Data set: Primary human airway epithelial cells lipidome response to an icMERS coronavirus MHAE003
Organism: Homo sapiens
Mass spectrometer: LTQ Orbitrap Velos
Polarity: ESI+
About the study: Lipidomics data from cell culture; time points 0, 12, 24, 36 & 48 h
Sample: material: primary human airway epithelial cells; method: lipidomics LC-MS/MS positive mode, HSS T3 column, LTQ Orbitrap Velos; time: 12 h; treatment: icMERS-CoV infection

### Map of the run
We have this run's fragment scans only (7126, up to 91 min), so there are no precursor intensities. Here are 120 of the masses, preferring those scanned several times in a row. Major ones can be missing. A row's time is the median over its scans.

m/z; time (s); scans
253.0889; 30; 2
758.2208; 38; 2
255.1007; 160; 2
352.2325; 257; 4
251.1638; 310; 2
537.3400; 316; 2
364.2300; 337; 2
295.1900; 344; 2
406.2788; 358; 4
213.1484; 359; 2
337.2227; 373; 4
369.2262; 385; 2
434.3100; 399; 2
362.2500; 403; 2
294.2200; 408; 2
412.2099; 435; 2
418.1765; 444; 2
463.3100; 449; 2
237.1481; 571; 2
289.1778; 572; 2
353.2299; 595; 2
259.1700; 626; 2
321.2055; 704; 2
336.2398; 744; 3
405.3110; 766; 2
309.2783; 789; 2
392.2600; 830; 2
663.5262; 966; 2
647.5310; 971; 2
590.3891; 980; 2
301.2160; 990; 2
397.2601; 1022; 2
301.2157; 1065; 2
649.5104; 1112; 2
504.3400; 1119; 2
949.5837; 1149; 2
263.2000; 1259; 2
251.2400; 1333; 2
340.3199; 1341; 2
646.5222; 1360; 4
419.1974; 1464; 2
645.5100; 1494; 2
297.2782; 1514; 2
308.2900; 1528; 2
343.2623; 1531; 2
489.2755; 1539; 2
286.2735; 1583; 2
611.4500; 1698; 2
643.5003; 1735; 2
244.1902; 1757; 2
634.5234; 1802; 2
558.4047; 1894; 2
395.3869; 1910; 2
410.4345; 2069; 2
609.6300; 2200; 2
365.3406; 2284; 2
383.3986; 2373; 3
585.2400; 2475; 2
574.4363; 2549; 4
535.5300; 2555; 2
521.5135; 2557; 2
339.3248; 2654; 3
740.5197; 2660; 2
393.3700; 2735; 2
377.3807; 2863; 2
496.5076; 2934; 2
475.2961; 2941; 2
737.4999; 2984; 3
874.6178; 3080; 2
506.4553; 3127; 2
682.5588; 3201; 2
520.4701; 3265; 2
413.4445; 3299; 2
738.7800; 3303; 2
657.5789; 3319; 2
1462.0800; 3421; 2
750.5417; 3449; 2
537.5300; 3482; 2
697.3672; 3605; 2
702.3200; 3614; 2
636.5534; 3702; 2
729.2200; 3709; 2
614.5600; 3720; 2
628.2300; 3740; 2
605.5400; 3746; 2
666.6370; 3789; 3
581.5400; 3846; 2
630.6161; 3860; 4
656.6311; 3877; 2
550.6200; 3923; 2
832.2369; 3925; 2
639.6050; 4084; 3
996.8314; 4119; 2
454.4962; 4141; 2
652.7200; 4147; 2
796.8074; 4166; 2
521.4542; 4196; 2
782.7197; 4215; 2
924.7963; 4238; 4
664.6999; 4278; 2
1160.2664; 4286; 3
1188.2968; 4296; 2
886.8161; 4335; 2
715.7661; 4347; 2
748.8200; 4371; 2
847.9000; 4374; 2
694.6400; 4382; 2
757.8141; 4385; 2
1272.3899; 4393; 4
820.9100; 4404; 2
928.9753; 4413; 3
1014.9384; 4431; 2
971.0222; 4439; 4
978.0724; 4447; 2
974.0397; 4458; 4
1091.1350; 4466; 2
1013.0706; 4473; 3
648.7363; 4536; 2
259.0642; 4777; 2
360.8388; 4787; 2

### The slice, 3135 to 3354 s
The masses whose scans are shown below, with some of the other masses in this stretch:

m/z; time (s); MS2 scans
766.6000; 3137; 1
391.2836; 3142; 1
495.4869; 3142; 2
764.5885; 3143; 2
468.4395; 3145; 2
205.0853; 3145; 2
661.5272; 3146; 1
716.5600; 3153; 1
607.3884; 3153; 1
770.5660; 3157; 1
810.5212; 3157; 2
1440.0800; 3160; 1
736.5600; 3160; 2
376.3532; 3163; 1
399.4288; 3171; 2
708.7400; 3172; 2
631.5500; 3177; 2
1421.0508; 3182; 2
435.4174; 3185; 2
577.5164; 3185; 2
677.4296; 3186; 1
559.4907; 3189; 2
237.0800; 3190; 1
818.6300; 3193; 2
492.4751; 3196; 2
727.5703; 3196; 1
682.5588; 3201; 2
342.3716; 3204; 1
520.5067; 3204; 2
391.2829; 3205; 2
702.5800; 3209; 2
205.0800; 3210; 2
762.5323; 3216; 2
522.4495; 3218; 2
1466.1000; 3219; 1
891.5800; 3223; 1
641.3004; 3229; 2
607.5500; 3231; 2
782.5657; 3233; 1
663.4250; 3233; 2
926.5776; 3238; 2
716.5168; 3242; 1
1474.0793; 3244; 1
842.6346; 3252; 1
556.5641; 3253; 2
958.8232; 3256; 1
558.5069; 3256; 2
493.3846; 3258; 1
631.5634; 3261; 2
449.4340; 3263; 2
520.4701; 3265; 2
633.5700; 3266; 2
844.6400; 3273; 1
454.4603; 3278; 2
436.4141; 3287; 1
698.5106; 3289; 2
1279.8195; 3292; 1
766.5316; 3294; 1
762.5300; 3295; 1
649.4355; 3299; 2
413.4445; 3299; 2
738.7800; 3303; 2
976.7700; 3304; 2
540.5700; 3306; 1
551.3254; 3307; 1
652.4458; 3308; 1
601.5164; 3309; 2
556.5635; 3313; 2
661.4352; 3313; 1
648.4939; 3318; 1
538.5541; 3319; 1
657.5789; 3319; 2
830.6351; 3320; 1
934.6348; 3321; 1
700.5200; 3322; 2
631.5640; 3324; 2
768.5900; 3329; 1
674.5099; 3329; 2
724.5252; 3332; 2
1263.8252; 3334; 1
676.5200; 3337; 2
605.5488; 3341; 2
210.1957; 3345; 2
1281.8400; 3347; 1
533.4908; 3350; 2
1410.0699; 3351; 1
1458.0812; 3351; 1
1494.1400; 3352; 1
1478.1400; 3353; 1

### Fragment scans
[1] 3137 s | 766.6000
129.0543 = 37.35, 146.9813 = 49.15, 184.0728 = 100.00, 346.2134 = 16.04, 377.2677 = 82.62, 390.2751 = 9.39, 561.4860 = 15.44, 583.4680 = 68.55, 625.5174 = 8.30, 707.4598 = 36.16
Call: No confident formula. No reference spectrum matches.

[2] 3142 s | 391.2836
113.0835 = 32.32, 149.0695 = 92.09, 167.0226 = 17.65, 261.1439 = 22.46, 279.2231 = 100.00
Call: Best ion formula, uncertain: C24H39O4+. A better scan would help confirm this. Some main peaks are unassigned, so the spectrum may be mixed.

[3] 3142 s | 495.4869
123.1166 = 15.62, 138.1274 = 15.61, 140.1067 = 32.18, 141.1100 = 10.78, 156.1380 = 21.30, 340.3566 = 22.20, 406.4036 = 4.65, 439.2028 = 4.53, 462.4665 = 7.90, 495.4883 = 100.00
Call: Peaks explained: 340.3566 C22H46NO+, 156.1380 C9H18NO+, 140.1067 C8H14NO+, 123.1166 C9H15+. Likely formula C31H62N2O2 ([M+H]+, ion C31H63N2O2+). (p = 0.91).
Candidates for C31H62N2O2 [M+H]+, with the chance of each: 0.22 CCCCCCCCCCCCCCCCCCCCCC(=O)NC1CC(C)(C)N(O)C(C)(C)C1 (in silico) | 0.78 something else

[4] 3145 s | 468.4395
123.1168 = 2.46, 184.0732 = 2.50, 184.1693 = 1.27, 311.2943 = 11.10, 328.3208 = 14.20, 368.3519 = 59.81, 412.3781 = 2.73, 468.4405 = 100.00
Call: Peaks explained: 412.3781 C25H50NO3+, 368.3519 C23H46NO2+, 328.3208 C20H42NO2+, 311.2943 C20H39O2+. Likely CCCCCCCCCCCCCCCCCC(=O)OCCN1C(C)(C)CC(O)CC1(C)C or a close isomer (C29H57NO3, [M+H]+). (p = 0.74)

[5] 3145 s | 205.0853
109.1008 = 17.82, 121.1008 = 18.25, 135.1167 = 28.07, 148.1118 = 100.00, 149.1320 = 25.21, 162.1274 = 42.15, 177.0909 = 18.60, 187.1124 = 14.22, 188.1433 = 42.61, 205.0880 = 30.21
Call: Neutral losses: CO to 177.0909. Best ion formula, uncertain: C12H13O3+. This spectrum alone may not be enough to confirm it.

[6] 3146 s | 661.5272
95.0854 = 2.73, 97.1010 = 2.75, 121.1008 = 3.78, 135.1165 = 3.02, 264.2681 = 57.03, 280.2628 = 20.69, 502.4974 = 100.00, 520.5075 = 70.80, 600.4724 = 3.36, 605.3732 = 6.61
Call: Neutral losses: C2H8NO4P to 520.5075. Assigned ions: 520.5075 C34H66NO2+, 502.4974 C34H64NO+, 264.2681 C18H34N+. Probably PE-Cer 34:1;O2, C36H73N2O6P, as [M+H]+. (p = 0.83)

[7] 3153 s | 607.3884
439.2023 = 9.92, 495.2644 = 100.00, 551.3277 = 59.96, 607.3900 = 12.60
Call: Neutral losses: C4H8 to 551.3277. Likely formula C38H55O4P ([M+H]+, ion C38H56O4P+). (p = 0.87).
Candidates for C38H55O4P [M+H]+, with the chance of each: 0.17 CC(C)(C)c1ccc(OP(=O)(Oc2ccc(C(C)(C)C)cc2C(C)(C)C)Oc2ccc(C(C)(C)C)cc2C(C)(C)C)cc1 (in silico) | 0.03 (2-tert-butylphenyl) bis(2,4-ditert-butylphenyl) phosphate, CC(C)(C)c1ccc(OP(=O)(Oc2ccccc2C(C)(C)C)Oc2ccc(C(C)(C)C)cc2C(C)(C)C)c(C(C)(C)C)c1 | 0.80 something else

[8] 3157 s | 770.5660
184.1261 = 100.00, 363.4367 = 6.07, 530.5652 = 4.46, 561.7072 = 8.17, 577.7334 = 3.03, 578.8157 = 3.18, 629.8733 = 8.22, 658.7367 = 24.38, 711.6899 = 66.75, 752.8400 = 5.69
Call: Best ion formula, uncertain: C43H81NO8P+.

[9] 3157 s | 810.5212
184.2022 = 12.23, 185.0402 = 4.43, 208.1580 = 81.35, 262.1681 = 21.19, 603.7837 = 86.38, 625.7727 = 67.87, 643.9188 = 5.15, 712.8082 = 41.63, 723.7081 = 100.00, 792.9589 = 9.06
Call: The ion is C42H78NNaO10P+. A better scan would help confirm this. Some main peaks are unassigned, so the spectrum may be mixed.

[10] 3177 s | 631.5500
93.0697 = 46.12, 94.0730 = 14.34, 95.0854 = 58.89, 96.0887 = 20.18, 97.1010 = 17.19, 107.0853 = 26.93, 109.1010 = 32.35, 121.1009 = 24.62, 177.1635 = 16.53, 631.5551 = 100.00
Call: Small ions: 121.1009 C9H13+, 109.1010 C8H13+, 107.0853 C8H11+, 95.0854 C7H11+, 93.0697 C7H9+. No confident formula. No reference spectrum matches.

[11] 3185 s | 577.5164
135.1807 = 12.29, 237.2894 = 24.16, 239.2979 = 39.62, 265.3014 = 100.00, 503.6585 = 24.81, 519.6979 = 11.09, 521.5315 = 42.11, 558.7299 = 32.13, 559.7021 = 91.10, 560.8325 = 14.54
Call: The ion is C37H69O4+. A better scan would help confirm this.

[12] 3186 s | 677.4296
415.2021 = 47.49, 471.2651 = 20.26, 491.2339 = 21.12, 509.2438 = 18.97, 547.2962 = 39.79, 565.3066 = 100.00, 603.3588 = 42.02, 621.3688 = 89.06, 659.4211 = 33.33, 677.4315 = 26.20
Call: Neutral losses: H2O to 659.4211, C4H8 to 621.3688. Fragments: 659.4211 C42H60O4P+, 621.3688 C38H54O5P+, 603.3588 C38H52O4P+, 565.3066 C34H46O5P+, 547.2962 C34H44O4P+, 415.2021 C24H32O4P+. Best ion formula, uncertain: C42H62O5P+. (p = 0.51)

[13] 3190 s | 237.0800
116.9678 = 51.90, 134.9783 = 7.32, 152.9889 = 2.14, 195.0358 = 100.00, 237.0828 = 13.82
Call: Reads as inorganic or metal-containing ion. (p = 0.93)

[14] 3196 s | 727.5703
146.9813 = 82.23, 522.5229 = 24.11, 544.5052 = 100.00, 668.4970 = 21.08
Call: Fragments: 668.4970 C36H72NNaO6P+, 522.5229 C34H68NO2+, 146.9813 C2H5NaO4P+. Likely formula C39H81N2O6P ([M+Na]+, ion C39H81N2NaO6P+). (p = 0.94)

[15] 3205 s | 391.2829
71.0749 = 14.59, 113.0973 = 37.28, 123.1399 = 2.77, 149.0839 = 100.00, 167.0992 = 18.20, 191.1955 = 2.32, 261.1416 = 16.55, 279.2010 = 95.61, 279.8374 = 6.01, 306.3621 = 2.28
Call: Best ion formula, uncertain: C24H39O4+. Some main peaks are unassigned, so the spectrum may be mixed.

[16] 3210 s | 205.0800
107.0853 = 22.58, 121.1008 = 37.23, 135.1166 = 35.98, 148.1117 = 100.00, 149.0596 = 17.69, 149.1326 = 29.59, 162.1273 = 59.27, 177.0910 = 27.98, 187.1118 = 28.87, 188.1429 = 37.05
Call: No confident formula. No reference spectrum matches.

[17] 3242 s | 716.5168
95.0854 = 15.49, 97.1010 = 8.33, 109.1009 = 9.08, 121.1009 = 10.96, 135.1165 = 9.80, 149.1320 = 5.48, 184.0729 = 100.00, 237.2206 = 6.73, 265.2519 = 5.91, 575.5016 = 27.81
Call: Fragments: 575.5016 C37H67O4+, 184.0729 C5H15NO4P+, 121.1009 C9H13+, 95.0854 C7H11+. The ion is C39H75NO8P+. (p = 1.00)

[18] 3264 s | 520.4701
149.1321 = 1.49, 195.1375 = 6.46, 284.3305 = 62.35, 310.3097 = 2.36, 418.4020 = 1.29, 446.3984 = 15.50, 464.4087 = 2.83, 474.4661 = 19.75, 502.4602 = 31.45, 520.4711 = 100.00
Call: Assigned ions: 502.4602 C33H60NO2+, 284.3305 C19H42N+. Likely formula C33H61NO3 ([M+H]+, ion C33H62NO3+). (p = 0.86)

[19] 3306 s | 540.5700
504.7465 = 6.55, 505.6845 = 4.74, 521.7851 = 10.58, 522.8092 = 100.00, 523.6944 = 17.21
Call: Best ion formula, uncertain: C35H74NO2+.

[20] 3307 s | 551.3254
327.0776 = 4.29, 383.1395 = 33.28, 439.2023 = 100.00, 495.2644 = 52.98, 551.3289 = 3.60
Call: Neutral losses: C4H8 to 495.2644. Fragment formulas: 495.2644 C30H40O4P+, 439.2023 C26H32O4P+, 383.1395 C22H24O4P+, 327.0776 C18H16O4P+. [M+H]+ of C34H47O4P; a weak lead is bis(2,4-ditert-butylphenyl) phenyl phosphate, CC(C)(C)c1ccc(OP(=O)(Oc2ccccc2)Oc2ccc(C(C)(C)C)cc2C(C)(C)C)c(C(C)(C)C)c1 or something close to it. (p = 0.52).
Candidates for C34H47O4P [M+H]+, with the chance of each: 0.34 bis(2,4-ditert-butylphenyl) phenyl phosphate, CC(C)(C)c1ccc(OP(=O)(Oc2ccccc2)Oc2ccc(C(C)(C)C)cc2C(C)(C)C)c(C(C)(C)C)c1 | 0.66 something else

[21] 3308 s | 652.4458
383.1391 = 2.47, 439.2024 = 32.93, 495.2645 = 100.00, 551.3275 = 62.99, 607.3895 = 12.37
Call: Neutral losses: C2H7N to 607.3895. Ranked ion formulas (unconfirmed): C40H63NO4P+, score 0.08. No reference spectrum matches.

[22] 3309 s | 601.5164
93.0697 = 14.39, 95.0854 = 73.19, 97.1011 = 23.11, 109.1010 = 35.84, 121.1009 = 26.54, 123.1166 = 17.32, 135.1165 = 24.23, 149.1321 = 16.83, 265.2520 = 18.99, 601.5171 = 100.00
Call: Assigned product ions: 109.1010 C8H13+, 95.0854 C7H11+. Likely formula C39H70O5 ([M+H-H2O]+, ion C39H69O4+). (p = 0.83)

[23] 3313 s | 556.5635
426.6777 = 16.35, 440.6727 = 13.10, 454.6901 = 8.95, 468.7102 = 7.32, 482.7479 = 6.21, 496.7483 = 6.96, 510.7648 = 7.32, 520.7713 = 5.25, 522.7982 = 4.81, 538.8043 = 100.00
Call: Best ion formula, uncertain: C35H74NO3+. A better scan would help confirm this. Some main peaks are unassigned, so the spectrum may be mixed.

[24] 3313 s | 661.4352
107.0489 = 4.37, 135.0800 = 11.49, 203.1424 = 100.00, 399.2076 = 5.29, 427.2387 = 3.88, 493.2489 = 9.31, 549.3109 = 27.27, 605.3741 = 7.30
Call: Fragment formulas: 549.3109 C34H46O4P+, 203.1424 C14H19O+. Best ion formula, uncertain: C42H62O4P+. (p = 0.66).
Candidates for C42H61O4P [M+H]+, with the chance of each: 0.43 Cc1cc(CCCOp2oc3c(C(C)(C)C)cc(C(C)(C)C)cc3c3cc(C(C)(C)C)cc(C(C)(C)C)c3o2)cc(C(C)(C)C)c1O | 0.57 something else

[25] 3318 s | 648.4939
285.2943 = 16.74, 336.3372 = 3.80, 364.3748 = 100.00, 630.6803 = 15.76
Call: The ion is C35H71NO7P+. A better scan would help confirm this.

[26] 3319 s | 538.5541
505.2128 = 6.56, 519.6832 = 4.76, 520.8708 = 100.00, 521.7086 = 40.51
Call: Best ion formula, uncertain: C35H72NO2+.

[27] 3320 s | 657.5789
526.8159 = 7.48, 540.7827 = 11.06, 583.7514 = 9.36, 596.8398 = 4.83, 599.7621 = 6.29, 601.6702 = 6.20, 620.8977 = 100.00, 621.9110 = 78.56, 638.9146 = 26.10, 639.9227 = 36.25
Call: Best ion formula, uncertain: C43H77O4+. A better scan would help confirm this. Some main peaks are unassigned, so the spectrum may be mixed.

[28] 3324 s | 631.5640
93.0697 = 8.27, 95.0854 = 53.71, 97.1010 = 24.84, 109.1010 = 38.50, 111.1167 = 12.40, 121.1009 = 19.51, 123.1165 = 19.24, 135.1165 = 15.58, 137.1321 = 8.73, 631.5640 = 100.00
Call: Fragment formulas: 121.1009 C9H13+, 109.1010 C8H13+, 97.1010 C7H13+, 95.0854 C7H11+. Best ion formula, uncertain: C41H75O4+.

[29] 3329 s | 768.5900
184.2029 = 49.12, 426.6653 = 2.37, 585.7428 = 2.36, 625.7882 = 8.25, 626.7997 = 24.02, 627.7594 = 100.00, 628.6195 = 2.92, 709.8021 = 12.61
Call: Best ion formula, uncertain: C44H83NO7P+. A better scan would help confirm this. Some main peaks are unassigned, so the spectrum may be mixed.

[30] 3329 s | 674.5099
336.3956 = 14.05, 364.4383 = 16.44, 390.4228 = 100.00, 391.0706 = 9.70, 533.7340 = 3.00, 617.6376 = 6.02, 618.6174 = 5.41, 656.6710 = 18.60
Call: Best ion formula, uncertain: C37H73NO7P+. (p = 0.69)

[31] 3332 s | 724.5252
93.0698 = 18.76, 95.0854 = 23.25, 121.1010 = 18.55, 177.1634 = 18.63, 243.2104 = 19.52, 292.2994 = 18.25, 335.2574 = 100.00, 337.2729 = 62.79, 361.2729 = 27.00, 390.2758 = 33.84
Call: Likely formula C41H74NO7P ([M+H]+, ion C41H75NO7P+). (p = 0.91)

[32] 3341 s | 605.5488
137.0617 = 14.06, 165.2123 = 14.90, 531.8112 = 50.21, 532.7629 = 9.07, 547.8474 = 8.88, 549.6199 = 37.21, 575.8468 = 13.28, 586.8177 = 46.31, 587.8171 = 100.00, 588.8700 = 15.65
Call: The ion is C39H73O4+. A better scan would help confirm this.

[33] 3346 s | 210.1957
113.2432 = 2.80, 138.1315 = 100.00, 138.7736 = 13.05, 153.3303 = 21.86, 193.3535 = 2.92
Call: The ion is C12H24N3+. A better scan would help confirm this. Some main peaks are unassigned, so the spectrum may be mixed.

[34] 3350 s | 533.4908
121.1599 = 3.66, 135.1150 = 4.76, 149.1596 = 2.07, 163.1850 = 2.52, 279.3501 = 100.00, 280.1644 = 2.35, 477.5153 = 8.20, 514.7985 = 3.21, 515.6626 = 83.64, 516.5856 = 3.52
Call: The ion is C35H65O3+. A better scan would help confirm this. Some main peaks are unassigned, so the spectrum may be mixed.

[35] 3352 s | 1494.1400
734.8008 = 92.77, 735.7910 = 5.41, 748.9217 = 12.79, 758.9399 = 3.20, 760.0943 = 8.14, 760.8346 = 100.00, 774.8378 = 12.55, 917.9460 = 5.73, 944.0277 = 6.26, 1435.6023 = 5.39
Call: Best ion formula, uncertain: C80H164N2NaO16P2+. This ion alone may not settle the call. Some main peaks are unassigned, so the spectrum may be mixed.

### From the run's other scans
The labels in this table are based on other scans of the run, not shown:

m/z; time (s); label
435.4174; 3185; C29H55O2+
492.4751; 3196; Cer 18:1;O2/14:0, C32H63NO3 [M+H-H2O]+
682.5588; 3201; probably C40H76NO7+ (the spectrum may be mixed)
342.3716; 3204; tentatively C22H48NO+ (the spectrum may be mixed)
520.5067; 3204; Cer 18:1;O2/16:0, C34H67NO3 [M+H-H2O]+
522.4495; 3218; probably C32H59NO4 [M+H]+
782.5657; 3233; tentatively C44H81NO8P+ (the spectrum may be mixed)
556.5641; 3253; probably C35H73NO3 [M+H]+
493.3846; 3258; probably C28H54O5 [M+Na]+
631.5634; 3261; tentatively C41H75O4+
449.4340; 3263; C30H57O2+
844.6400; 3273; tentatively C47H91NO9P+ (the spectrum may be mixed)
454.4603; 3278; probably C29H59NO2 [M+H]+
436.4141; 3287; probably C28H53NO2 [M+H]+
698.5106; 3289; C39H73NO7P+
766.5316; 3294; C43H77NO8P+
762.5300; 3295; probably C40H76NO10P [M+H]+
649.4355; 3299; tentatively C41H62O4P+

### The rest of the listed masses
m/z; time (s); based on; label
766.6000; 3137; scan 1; unassigned
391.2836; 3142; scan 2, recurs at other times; tentatively C24H39O4+ (the spectrum may be mixed) (perhaps background, or a peak's tail)
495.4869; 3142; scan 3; probably C31H62N2O2 [M+H]+
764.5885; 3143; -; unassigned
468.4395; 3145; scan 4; likely CCCCCCCCCCCCCCCCCC(=O)OCCN1C(C)(C)CC(O)CC1(C)C or an isomer, C29H57NO3 [M+H]+, usually a lab contaminant
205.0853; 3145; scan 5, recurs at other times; tentatively C12H13O3+ (perhaps background, or a peak's tail)
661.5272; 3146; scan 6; likely PE-Cer 34:1;O2, C36H73N2O6P [M+H]+
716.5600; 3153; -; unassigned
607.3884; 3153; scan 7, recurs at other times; probably C38H55O4P [M+H]+ (perhaps background, or a peak's tail)
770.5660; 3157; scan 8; tentatively C43H81NO8P+
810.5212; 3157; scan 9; probably C42H78NNaO10P+ (the spectrum may be mixed)
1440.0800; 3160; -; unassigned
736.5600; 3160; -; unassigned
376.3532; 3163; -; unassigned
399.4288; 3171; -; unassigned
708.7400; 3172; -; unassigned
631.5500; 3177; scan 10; unassigned
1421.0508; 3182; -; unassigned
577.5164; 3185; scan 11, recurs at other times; probably C37H69O4+ (perhaps background, or a peak's tail)
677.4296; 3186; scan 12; tentatively C42H62O5P+
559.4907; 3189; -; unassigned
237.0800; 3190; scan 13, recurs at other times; probably an inorganic or metal-containing ion (perhaps background, or a peak's tail)
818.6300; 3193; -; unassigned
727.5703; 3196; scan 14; probably C39H81N2O6P [M+Na]+
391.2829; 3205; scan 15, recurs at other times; tentatively C24H39O4+ (the spectrum may be mixed) (perhaps background, or a peak's tail)
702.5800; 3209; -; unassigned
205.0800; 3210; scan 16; unassigned
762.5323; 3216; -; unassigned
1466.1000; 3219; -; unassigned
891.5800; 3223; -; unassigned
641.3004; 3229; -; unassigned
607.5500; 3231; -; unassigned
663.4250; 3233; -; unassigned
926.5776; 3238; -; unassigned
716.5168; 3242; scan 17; C39H75NO8P+
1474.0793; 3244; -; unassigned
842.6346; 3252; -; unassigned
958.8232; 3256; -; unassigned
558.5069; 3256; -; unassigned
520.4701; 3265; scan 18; probably C33H61NO3 [M+H]+
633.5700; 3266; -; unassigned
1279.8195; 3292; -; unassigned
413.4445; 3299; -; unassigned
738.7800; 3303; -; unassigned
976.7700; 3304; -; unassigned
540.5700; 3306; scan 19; tentatively C35H74NO2+
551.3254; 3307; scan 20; tentatively bis(2,4-ditert-butylphenyl) phenyl phosphate or an isomer, C34H47O4P [M+H]+, usually a lab contaminant
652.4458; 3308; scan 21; unassigned
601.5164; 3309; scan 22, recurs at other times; probably C39H70O5 [M+H-H2O]+ (perhaps background, or a peak's tail)
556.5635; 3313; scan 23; tentatively C35H74NO3+ (the spectrum may be mixed)
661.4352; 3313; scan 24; tentatively C42H62O4P+
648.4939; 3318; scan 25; probably C35H71NO7P+
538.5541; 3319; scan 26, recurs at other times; tentatively C35H72NO2+ (perhaps background, or a peak's tail)
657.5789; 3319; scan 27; tentatively C43H77O4+ (the spectrum may be mixed)
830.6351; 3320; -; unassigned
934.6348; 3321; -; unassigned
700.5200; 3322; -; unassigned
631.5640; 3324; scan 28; tentatively C41H75O4+
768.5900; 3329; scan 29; tentatively C44H83NO7P+ (the spectrum may be mixed)
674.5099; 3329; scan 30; tentatively C37H73NO7P+
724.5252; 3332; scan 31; probably C41H74NO7P [M+H]+
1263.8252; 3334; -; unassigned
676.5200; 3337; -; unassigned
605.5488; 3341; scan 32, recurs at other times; probably C39H73O4+ (perhaps background, or a peak's tail)
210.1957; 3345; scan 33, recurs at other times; probably C12H24N3+ (the spectrum may be mixed) (perhaps background, or a peak's tail)
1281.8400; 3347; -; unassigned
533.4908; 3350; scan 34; probably C35H65O3+ (the spectrum may be mixed)
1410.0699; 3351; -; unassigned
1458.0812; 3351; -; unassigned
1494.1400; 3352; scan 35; tentatively C80H164N2NaO16P2+ (the spectrum may be mixed)
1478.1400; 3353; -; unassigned